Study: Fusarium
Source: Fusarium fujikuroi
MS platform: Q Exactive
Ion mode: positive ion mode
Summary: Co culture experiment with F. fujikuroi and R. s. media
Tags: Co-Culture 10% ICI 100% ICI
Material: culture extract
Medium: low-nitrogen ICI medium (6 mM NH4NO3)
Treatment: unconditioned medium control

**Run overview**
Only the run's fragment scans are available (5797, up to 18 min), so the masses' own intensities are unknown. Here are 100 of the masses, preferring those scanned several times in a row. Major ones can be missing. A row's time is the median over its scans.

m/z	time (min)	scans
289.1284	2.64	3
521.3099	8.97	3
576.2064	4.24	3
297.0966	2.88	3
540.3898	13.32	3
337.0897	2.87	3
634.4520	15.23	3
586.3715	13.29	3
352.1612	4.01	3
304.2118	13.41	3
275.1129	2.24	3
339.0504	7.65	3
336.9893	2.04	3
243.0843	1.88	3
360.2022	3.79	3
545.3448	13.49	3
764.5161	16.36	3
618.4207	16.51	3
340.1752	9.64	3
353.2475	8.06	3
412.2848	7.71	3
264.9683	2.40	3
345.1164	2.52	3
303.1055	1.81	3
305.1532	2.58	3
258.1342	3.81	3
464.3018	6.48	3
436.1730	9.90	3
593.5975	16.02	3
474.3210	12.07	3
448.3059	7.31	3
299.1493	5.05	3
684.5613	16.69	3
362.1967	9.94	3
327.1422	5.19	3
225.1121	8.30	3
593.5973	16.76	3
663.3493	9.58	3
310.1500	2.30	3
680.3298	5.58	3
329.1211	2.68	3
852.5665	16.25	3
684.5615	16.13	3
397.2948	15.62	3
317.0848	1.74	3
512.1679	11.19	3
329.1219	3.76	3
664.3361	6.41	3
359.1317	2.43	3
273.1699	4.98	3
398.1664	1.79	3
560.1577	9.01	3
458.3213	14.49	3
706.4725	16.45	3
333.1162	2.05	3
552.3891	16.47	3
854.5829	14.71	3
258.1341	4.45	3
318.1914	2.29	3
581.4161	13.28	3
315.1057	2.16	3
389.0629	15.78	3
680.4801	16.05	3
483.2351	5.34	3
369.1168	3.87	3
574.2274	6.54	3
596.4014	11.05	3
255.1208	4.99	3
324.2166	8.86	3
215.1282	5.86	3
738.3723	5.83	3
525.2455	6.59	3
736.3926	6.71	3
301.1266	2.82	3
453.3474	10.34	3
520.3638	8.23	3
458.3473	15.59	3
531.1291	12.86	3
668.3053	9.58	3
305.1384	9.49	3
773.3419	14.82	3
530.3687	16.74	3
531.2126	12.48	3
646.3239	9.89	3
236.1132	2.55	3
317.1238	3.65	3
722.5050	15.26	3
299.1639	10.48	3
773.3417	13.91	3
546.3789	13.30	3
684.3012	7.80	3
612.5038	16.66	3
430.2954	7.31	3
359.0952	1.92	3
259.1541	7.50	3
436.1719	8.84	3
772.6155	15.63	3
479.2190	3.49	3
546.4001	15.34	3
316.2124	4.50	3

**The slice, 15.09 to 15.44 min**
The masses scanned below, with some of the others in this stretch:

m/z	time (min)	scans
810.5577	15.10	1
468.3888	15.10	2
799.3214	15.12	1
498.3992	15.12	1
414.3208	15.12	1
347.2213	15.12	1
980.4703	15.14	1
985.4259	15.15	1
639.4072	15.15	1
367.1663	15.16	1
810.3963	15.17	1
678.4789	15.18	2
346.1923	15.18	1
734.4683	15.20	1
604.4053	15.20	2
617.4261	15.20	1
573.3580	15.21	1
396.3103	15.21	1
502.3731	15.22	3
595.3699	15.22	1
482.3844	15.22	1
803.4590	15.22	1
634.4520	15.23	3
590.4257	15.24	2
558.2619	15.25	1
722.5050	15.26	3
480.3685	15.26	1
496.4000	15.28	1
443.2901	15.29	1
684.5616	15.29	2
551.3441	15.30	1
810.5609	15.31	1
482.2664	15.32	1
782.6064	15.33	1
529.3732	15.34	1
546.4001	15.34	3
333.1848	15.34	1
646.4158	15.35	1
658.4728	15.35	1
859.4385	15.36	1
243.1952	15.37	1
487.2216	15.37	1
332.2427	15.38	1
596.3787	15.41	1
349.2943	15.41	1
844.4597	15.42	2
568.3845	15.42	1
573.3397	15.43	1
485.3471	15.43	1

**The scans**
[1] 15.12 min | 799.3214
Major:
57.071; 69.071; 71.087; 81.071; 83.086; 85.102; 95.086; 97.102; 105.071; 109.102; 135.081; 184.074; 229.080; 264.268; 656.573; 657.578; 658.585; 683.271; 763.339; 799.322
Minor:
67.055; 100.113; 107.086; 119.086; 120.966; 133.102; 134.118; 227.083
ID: Low-mass fragments fit 134.118 C6H16NO2+, 133.102 C10H13+, 119.086 C9H11+, 109.102 C8H13+, 107.086 C8H11+, 105.071 C8H9+, 100.113 C6H14N+, 97.102 C7H13+, 95.086 C7H11+, 85.102 C6H13+, 83.086 C6H11+, 81.071 C6H9+, 71.087 C5H11+, 69.071 C5H9+, 67.055 C5H7+. No confident formula. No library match.

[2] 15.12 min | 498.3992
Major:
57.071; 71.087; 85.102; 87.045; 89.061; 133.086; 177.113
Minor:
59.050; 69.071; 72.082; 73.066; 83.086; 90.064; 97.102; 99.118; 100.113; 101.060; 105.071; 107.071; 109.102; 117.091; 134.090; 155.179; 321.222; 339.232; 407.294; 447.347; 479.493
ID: Tentatively CCCCCCCCCCCOCCOCCOCCOCCOCCOCCOCCO or a related isomer (C25H52O8, [M+NH4]+). Estimated probability 0.51. Class: Organooxygen compounds.
Peaks:
- 177.113: C8H17O4+
- 133.086: C6H13O3+
- 117.091: C6H13O2+
- 105.071: C8H9+
- 89.061: C4H9O2+
- 87.045: C4H7O2+
- 85.102: C6H13+
- 73.066: C4H9O+
- 71.087: C5H11+
- 57.071: C4H9+

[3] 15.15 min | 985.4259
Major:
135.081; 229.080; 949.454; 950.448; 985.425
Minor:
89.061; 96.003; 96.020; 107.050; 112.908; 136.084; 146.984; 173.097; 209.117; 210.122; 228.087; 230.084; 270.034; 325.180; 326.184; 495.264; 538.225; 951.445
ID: Precursor loses HCl to 949.454. Low-mass fragments fit 135.081 C9H11O+, 107.050 C7H7O+, 89.061 C4H9O2+. No confident formula. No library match.

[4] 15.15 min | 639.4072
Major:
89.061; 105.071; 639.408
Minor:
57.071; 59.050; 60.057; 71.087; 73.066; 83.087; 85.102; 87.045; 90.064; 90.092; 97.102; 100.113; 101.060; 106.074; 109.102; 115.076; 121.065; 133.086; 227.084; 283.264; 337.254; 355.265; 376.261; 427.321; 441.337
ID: Likely Nonoxynol-9, CCCCCCCCCc1ccc(OCCOCCOCCOCCOCCOCCOCCOCCOCCO)cc1 or a close isomer (C33H60O10, [M+Na]+). Another ion of the same compound would help confirm this. Estimated probability 0.84.
Peaks:
- 639.408: C33H60NaO10+ precursor
- 441.337: C27H46NaO3+ (loss of C6H14O7)
- 427.321: C26H44NaO3+
- 337.254: C24H33O+
- 283.264: C18H35O2+
- 133.086: C6H13O3+
- 121.065: C8H9O+
- 115.076: C6H11O2+
- 109.102: C8H13+
- 105.071: C8H9+
- 101.060: C5H9O2+
- 97.102: C7H13+
- 89.061: C4H9O2+
- 87.045: C4H7O2+
- 85.102: C6H13+
- 73.066: C4H9O+
- 71.087: C5H11+
- 59.050: C3H7O+
- 57.071: C4H9+

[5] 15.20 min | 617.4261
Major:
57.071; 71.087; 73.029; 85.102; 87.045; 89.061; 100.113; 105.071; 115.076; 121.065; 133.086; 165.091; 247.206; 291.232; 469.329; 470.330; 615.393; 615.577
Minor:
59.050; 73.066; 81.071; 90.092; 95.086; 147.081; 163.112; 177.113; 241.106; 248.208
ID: Comes out with scan 4, and the two masses fit one molecule, C33H60O10, as [M+Na]+ there and [M+H]+ here. Likely Nonoxynol-9, CCCCCCCCCc1ccc(OCCOCCOCCOCCOCCOCCOCCOCCOCCO)cc1 (C33H60O10, [M+H]+). Estimated probability 0.70. Class: Phenol ethers.
Peaks:
- 291.232: C19H31O2+ (*CCOCCOc1ccc(CCCCCCCCC)cc1)
- 247.206: C17H27O+ (*CCOc1ccc(CCCCCCCCC)cc1)
- 177.113: C8H17O4+ (*CCOCCOCCOCCO)
- 165.091: C10H13O2+
- 163.112: C11H15O+
- 147.081: C10H11O+
- 133.086: C6H13O3+ (*CCOCCOCCO)
- 121.065: C8H9O+
- 115.076: C6H11O2+
- 105.071: C8H9+
- 89.061: C4H9O2+ (*CCOCCO)
- 87.045: C4H7O2+
- 85.102: C6H13+ (*CCCCCC)
- 73.066: C4H9O+
- 73.029: C3H5O2+
- 71.087: C5H11+ (*CCCCC)
- 59.050: C3H7O+
- 57.071: C4H9+ (*CCCC)
Ranked candidates for C33H60O10 [M+H]+:
- Nonoxynol-9, CCCCCCCCCc1ccc(OCCOCCOCCOCCOCCOCCOCCOCCOCCO)cc1: 70%
- CCC(C)CC(C)(CC)c1ccc(OCCOCCOCCOCCOCCOCCOCCOCCOCCO)cc1: 4%
- something else: 26%

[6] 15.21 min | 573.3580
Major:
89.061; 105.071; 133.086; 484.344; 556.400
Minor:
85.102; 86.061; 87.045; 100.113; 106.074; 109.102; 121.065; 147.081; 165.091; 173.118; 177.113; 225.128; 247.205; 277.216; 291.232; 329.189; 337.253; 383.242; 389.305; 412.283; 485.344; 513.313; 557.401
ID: Low-mass fragments fit 105.071 C8H9+, 100.113 C6H14N+, 89.061 C4H9O2+, 87.045 C4H7O2+, 86.061 C4H8NO+, 85.102 C6H13+. No confident formula. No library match.

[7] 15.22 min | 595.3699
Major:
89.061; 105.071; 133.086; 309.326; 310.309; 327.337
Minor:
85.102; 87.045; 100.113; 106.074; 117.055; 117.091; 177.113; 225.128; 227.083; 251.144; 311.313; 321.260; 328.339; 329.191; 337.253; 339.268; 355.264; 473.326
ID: Low-mass fragments fit 117.055 C5H9O3+, 105.071 C8H9+, 100.113 C6H14N+, 89.061 C4H9O2+, 87.045 C4H7O2+. No confident formula. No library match.

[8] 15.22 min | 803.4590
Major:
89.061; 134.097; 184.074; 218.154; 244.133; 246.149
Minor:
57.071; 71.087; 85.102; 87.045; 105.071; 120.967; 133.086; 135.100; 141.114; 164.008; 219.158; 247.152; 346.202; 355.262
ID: Low-mass fragments fit 141.114 C6H13N4+, 134.097 C9H12N+, 89.061 C4H9O2+, 87.045 C4H7O2+, 85.102 C6H13+, 71.087 C5H11+. No confident formula. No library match.

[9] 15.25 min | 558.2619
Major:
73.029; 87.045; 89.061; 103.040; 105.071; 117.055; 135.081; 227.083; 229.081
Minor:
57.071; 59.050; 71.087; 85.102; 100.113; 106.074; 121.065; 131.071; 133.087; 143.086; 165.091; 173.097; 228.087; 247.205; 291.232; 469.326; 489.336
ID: Low-mass fragments fit 133.087 C6H13O3+, 117.055 C5H9O3+, 105.071 C8H9+, 103.040 C4H7O3+, 100.113 C6H14N+, 89.061 C4H9O2+, 87.045 C4H7O2+, 85.102 C6H13+, 73.029 C3H5O2+, 71.087 C5H11+. No confident formula. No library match.

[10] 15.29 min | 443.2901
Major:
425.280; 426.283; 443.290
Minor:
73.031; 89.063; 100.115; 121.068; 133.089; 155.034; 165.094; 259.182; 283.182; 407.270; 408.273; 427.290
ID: Best ion formula, uncertain: C26H39N2O4+. Estimated probability 0.85.
Peaks:
- 443.290: C26H39N2O4+ precursor
- 425.280: C26H37N2O3+ (loss of H2O)
- 407.270: C26H35N2O2+ (loss of 2 H2O)
- 155.034: C7H7O4+

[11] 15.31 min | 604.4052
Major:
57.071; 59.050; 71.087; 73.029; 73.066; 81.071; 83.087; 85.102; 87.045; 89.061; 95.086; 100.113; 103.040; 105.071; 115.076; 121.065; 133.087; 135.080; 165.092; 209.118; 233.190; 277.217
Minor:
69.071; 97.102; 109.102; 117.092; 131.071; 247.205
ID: Best ion formula, uncertain: C31H58NO10+. Estimated probability 0.79.
Peaks:
- 277.217: C18H29O2+
- 233.190: C16H25O+
- 209.118: C12H17O3+
- 165.092: C10H13O2+
- 135.080: C9H11O+
- 133.087: C6H13O3+
- 131.071: C6H11O3+
- 121.065: C8H9O+
- 117.092: C6H13O2+
- 115.076: C6H11O2+
- 109.102: C8H13+
- 105.071: C8H9+
- 103.040: C4H7O3+
- 97.102: C7H13+
- 95.086: C7H11+
- 89.061: C4H9O2+
- 87.045: C4H7O2+
- 85.102: C6H13+
- 83.087: C6H11+
- 81.071: C6H9+
- 73.066: C4H9O+
- 73.029: C3H5O2+
- 71.087: C5H11+
- 69.071: C5H9+
- 59.050: C3H7O+
- 57.071: C4H9+

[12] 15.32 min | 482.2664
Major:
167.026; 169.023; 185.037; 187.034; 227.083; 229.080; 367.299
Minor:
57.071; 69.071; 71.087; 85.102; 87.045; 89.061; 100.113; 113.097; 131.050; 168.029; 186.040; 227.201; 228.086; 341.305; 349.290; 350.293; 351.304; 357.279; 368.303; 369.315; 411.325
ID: Ion C26H41ClNO5+, likely [M+NH4]+ of C26H37ClO5; structure open. Estimated probability 0.86.
Peaks:
- 227.083: C12H16ClO2+
- 185.037: C9H10ClO2+
- 167.026: C9H8ClO+
- 131.050: C9H7O+
- 71.087: C5H11+
- 69.071: C5H9+

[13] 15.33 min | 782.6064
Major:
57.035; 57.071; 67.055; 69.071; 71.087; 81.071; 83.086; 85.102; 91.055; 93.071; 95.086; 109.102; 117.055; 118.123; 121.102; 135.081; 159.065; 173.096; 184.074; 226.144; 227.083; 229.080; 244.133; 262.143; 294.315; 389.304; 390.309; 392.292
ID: Best ion formula, uncertain: C45H85NO7P+. Estimated probability 0.78.
Peaks:
- 392.292: C20H43NO4P+
- 389.304: C25H41O3+
- 294.315: C20H40N+
- 227.083: C11H16O3P+
- 226.144: C12H20NO3+
- 184.074: C5H15NO4P+
- 173.096: C12H13O+
- 159.065: C7H11O4+
- 135.081: C9H11O+
- 121.102: C9H13+
- 118.123: C6H16NO+
- 117.055: C5H9O3+
- 109.102: C8H13+
- 95.086: C7H11+
- 93.071: C7H9+
- 91.055: C7H7+
- 85.102: C6H13+
- 83.086: C6H11+
- 81.071: C6H9+
- 71.087: C5H11+
- 69.071: C5H9+
- 67.055: C5H7+
- 57.071: C4H9+
- 57.035: C3H5O+

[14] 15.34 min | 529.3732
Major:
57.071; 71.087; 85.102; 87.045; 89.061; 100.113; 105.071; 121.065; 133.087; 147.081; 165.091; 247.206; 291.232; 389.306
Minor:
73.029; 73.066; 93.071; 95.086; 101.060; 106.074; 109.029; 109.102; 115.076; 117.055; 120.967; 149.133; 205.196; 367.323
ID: Tentatively CCCCCCCCCc1ccc(OCCOCCOCCOCCOCCOCCOCCO)cc1 or a related isomer (C29H52O8, [M+H]+). Estimated probability 0.52. Class: Phenol ethers.
Peaks:
- 367.323: C23H43O3+ (loss of C6H10O5)
- 291.232: C19H31O2+
- 247.206: C17H27O+
- 165.091: C10H13O2+
- 149.133: C11H17+
- 147.081: C10H11O+
- 121.065: C8H9O+
- 115.076: C6H11O2+
- 109.102: C8H13+
- 109.029: C6H5O2+
- 105.071: C8H9+
- 95.086: C7H11+
- 93.071: C7H9+
- 87.045: C4H7O2+
- 85.102: C6H13+
- 73.066: C4H9O+
- 73.029: C3H5O2+
- 71.087: C5H11+
- 57.071: C4H9+
Ranked candidates for C29H52O8 [M+H]+:
- CCCCCCCCCc1ccc(OCCOCCOCCOCCOCCOCCOCCO)cc1: 43%
- CCCCCCC(C)(C)c1ccc(OCCOCCOCCOCCOCCOCCOCCO)cc1: 5%
- CCCCCCCCCc1ccccc1OCCOCCOCCOCCOCCOCCOCCO: 3%
- something else: 49%

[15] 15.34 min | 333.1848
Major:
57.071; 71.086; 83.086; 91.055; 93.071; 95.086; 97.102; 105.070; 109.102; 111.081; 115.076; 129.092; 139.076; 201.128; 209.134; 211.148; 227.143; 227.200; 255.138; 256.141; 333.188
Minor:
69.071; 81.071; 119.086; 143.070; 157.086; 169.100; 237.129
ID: Best ion formula, uncertain: C23H25O2+. Estimated probability 0.65.
Peaks:
- 333.188: C23H25O2+ precursor
- 255.138: C17H19O2+ (loss of C6H6)
- 237.129: C17H17O+ (loss of C6H8O)
- 227.143: C16H19O+ (loss of C7H6O)
- 211.148: C16H19+ (loss of C7H6O2)
- 209.134: C16H17+ (loss of C7H8O2)
- 201.128: C14H17O+ (loss of C9H8O)
- 139.076: C8H11O2+ (loss of C15H14)
- 129.092: C7H13O2+
- 119.086: C9H11+
- 115.076: C6H11O2+
- 111.081: C7H11O+
- 109.102: C8H13+
- 105.070: C8H9+
- 97.102: C7H13+
- 95.086: C7H11+
- 93.071: C7H9+
- 91.055: C7H7+
- 83.086: C6H11+
- 81.071: C6H9+
- 71.086: C5H11+
- 69.071: C5H9+
- 57.071: C4H9+

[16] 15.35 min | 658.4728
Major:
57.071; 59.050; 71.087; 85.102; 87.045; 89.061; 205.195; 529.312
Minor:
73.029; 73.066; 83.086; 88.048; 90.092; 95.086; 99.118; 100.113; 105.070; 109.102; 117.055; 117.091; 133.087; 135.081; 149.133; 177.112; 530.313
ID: Ion C32H68NO12+, likely [M+NH4]+ of C32H64O12; structure open. Estimated probability 0.77.
Peaks:
- 205.195: C15H25+
- 133.087: C6H13O3+
- 117.091: C6H13O2+
- 109.102: C8H13+
- 99.118: C7H15+
- 95.086: C7H11+
- 89.061: C4H9O2+
- 87.045: C4H7O2+
- 85.102: C6H13+
- 83.086: C6H11+
- 73.066: C4H9O+
- 71.087: C5H11+
- 59.050: C3H7O+
- 57.071: C4H9+
Ranked candidates for C32H64O12 [M+NH4]+:
- CCCCCCCCCCOCCOCCOCCOCCOCCOCCOCCOCCOCCOCCOC(C)=O: 14%
- CCCCCCCCCCOCCOCCOCCOCCOCCOCCOCCOCCOCCOCCC(=O)OC: 8%
- something else: 78%

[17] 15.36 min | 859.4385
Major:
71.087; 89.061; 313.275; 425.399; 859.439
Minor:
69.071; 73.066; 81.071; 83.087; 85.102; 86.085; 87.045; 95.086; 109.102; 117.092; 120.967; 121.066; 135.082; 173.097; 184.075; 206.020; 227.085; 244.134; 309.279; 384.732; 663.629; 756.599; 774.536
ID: Low-mass fragments fit 135.082 C9H11O+, 121.066 C8H9O+, 117.092 C6H13O2+, 109.102 C8H13+, 95.086 C7H11+, 89.061 C4H9O2+, 87.045 C4H7O2+, 85.102 C6H13+, 83.087 C6H11+, 81.071 C6H9+, 73.066 C4H9O+, 71.087 C5H11+. No confident formula. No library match.

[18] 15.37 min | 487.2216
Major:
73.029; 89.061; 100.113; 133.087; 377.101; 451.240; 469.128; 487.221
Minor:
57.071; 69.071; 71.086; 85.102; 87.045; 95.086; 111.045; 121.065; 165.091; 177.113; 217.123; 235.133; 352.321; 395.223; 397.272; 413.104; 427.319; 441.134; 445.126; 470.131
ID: Elutes with scan 12, and together they fit one molecule, C26H37ClO5, as [M+NH4]+ there and [M+Na]+ here. The ion is then C26H37ClNaO5+.
Peaks:
- 487.221: C26H37ClNaO5+ precursor
- 235.133: C14H19O3+
- 217.123: C14H17O2+
- 165.091: C10H13O2+
- 121.065: C8H9O+
- 111.045: C6H7O2+
- 95.086: C7H11+
- 87.045: C4H7O2+
- 85.102: C6H13+
- 73.029: C3H5O2+
- 71.086: C5H11+
- 69.071: C5H9+
- 57.071: C4H9+

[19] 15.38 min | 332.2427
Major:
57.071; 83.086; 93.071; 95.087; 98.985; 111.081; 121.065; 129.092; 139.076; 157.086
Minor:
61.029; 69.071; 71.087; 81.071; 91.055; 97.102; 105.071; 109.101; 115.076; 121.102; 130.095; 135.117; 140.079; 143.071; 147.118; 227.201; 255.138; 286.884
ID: Ion C17H34NO5+, likely [M+NH4]+ of C17H30O5; structure open. Estimated probability 0.95.
Peaks:
- 157.086: C8H13O3+ (loss of C9H21NO2)
- 139.076: C8H11O2+
- 129.092: C7H13O2+
- 121.065: C8H9O+
- 115.076: C6H11O2+
- 111.081: C7H11O+
- 109.101: C8H13+
- 97.102: C7H13+
- 95.087: C7H11+
- 93.071: C7H9+
- 83.086: C6H11+
- 71.087: C5H11+
- 69.071: C5H9+
- 61.029: C2H5O2+
- 57.071: C4H9+

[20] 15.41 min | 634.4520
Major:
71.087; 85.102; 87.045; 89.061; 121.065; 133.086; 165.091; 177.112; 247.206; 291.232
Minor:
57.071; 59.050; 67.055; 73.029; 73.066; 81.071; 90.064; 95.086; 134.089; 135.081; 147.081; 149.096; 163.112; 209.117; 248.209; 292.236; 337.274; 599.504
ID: This mass peaks at the same time as that of scan 4, and together they fit one molecule, C33H60O10, as [M+Na]+ there and [M+NH4]+ here. Tentative: Nonoxynol-9 (C33H60O10, [M+NH4]+), C(CCCCCC)CCc1ccc(OCCOCCOCCOCCOCCOCCOCCOCCOCCO)cc1, or a close isomer. Belongs to Phenol ethers.
Peaks:
- 291.232: C19H31O2+
- 247.206: C17H27O+
- 209.117: C12H17O3+
- 177.112: C8H17O4+
- 165.091: C10H13O2+
- 163.112: C11H15O+
- 149.096: C10H13O+
- 147.081: C10H11O+
- 135.081: C9H11O+
- 133.086: C6H13O3+
- 121.065: C8H9O+
- 89.061: C4H9O2+
- 87.045: C4H7O2+
- 85.102: C6H13+
- 71.087: C5H11+
- 57.071: C4H9+

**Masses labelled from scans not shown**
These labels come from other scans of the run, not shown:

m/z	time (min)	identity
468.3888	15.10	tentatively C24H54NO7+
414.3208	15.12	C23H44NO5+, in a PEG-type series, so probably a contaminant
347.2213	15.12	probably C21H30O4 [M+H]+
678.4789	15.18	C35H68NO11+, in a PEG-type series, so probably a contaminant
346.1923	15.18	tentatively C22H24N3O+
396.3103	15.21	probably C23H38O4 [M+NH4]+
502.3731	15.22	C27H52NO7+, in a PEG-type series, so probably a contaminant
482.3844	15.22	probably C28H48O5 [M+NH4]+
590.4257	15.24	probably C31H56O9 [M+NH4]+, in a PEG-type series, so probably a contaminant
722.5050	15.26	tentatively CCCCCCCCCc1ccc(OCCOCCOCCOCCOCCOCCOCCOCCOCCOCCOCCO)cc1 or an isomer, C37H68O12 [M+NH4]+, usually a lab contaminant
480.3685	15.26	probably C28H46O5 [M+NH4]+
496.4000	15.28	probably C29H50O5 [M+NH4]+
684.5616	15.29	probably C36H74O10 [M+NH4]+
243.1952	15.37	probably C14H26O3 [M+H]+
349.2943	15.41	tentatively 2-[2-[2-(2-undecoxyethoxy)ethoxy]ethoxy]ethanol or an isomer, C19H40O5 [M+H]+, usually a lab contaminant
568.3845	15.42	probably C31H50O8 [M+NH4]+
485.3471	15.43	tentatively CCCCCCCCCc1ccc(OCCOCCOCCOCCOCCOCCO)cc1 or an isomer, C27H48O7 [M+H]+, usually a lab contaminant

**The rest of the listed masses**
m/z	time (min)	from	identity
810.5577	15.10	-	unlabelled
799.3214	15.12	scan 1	unlabelled
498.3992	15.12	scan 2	tentatively CCCCCCCCCCCOCCOCCOCCOCCOCCOCCOCCO or an isomer, C25H52O8 [M+NH4]+, usually a lab contaminant
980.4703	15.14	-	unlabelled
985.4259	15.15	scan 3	unlabelled
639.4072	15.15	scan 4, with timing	probably [M+Na]+ of the molecule that gives 617.4261 (likely Nonoxynol-9), usually a lab contaminant
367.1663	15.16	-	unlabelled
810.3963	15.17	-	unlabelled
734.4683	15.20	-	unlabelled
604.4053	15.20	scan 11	tentatively C31H58NO10+
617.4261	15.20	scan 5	likely Nonoxynol-9, C33H60O10 [M+H]+, usually a lab contaminant
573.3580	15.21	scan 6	unlabelled
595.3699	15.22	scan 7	unlabelled
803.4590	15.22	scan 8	unlabelled
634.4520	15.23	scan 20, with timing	probably [M+NH4]+ of the molecule that gives 617.4261 (likely Nonoxynol-9), usually a lab contaminant
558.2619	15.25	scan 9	unlabelled
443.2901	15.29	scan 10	tentatively C26H39N2O4+
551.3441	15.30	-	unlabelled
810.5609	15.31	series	probably a PEG-type polymer or detergent, in a series with steps of C2H4O
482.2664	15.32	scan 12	probably C26H37ClO5 [M+NH4]+
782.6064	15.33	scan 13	tentatively C45H85NO7P+
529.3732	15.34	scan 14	tentatively CCCCCCCCCc1ccc(OCCOCCOCCOCCOCCOCCOCCO)cc1 or an isomer, C29H52O8 [M+H]+, usually a lab contaminant
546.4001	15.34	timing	probably [M+NH4]+ of the molecule that gives 529.3732 (tentatively CCCCCCCCCc1ccc(OCCOCCOCCOCCOCCOCCOCCO)cc1 or an isomer), usually a lab contaminant
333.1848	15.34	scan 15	tentatively C23H25O2+
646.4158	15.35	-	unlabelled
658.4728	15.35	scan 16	probably C32H64O12 [M+NH4]+
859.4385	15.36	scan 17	unlabelled
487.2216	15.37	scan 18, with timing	probably [M+Na]+ of the molecule that gives 482.2664 (C26H37ClO5)
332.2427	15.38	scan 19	probably C17H30O5 [M+NH4]+
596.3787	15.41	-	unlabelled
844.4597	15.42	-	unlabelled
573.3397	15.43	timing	probably [M+Na]+ of the molecule that gives 568.3845 (C31H50O8)

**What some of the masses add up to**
- At 15.20 min, 3 masses probably come from one molecule, likely Nonoxynol-9 (C33H60O10), usually a lab contaminant: 617.4261 [M+H]+, 639.4072 [M+Na]+ and 634.4520 [M+NH4]+.
- At 15.32 min, 2 masses probably come from one molecule, C26H37ClO5: 482.2664 [M+NH4]+ and 487.2216 [M+Na]+.
- At 15.34 min, 2 masses probably come from one molecule, tentatively CCCCCCCCCc1ccc(OCCOCCOCCOCCOCCOCCOCCO)cc1 or an isomer (C29H52O8), usually a lab contaminant: 529.3732 [M+H]+ and 546.4001 [M+NH4]+.
- At 15.42 min, 2 masses probably come from one molecule, C31H50O8: 568.3845 [M+NH4]+ and 573.3397 [M+Na]+.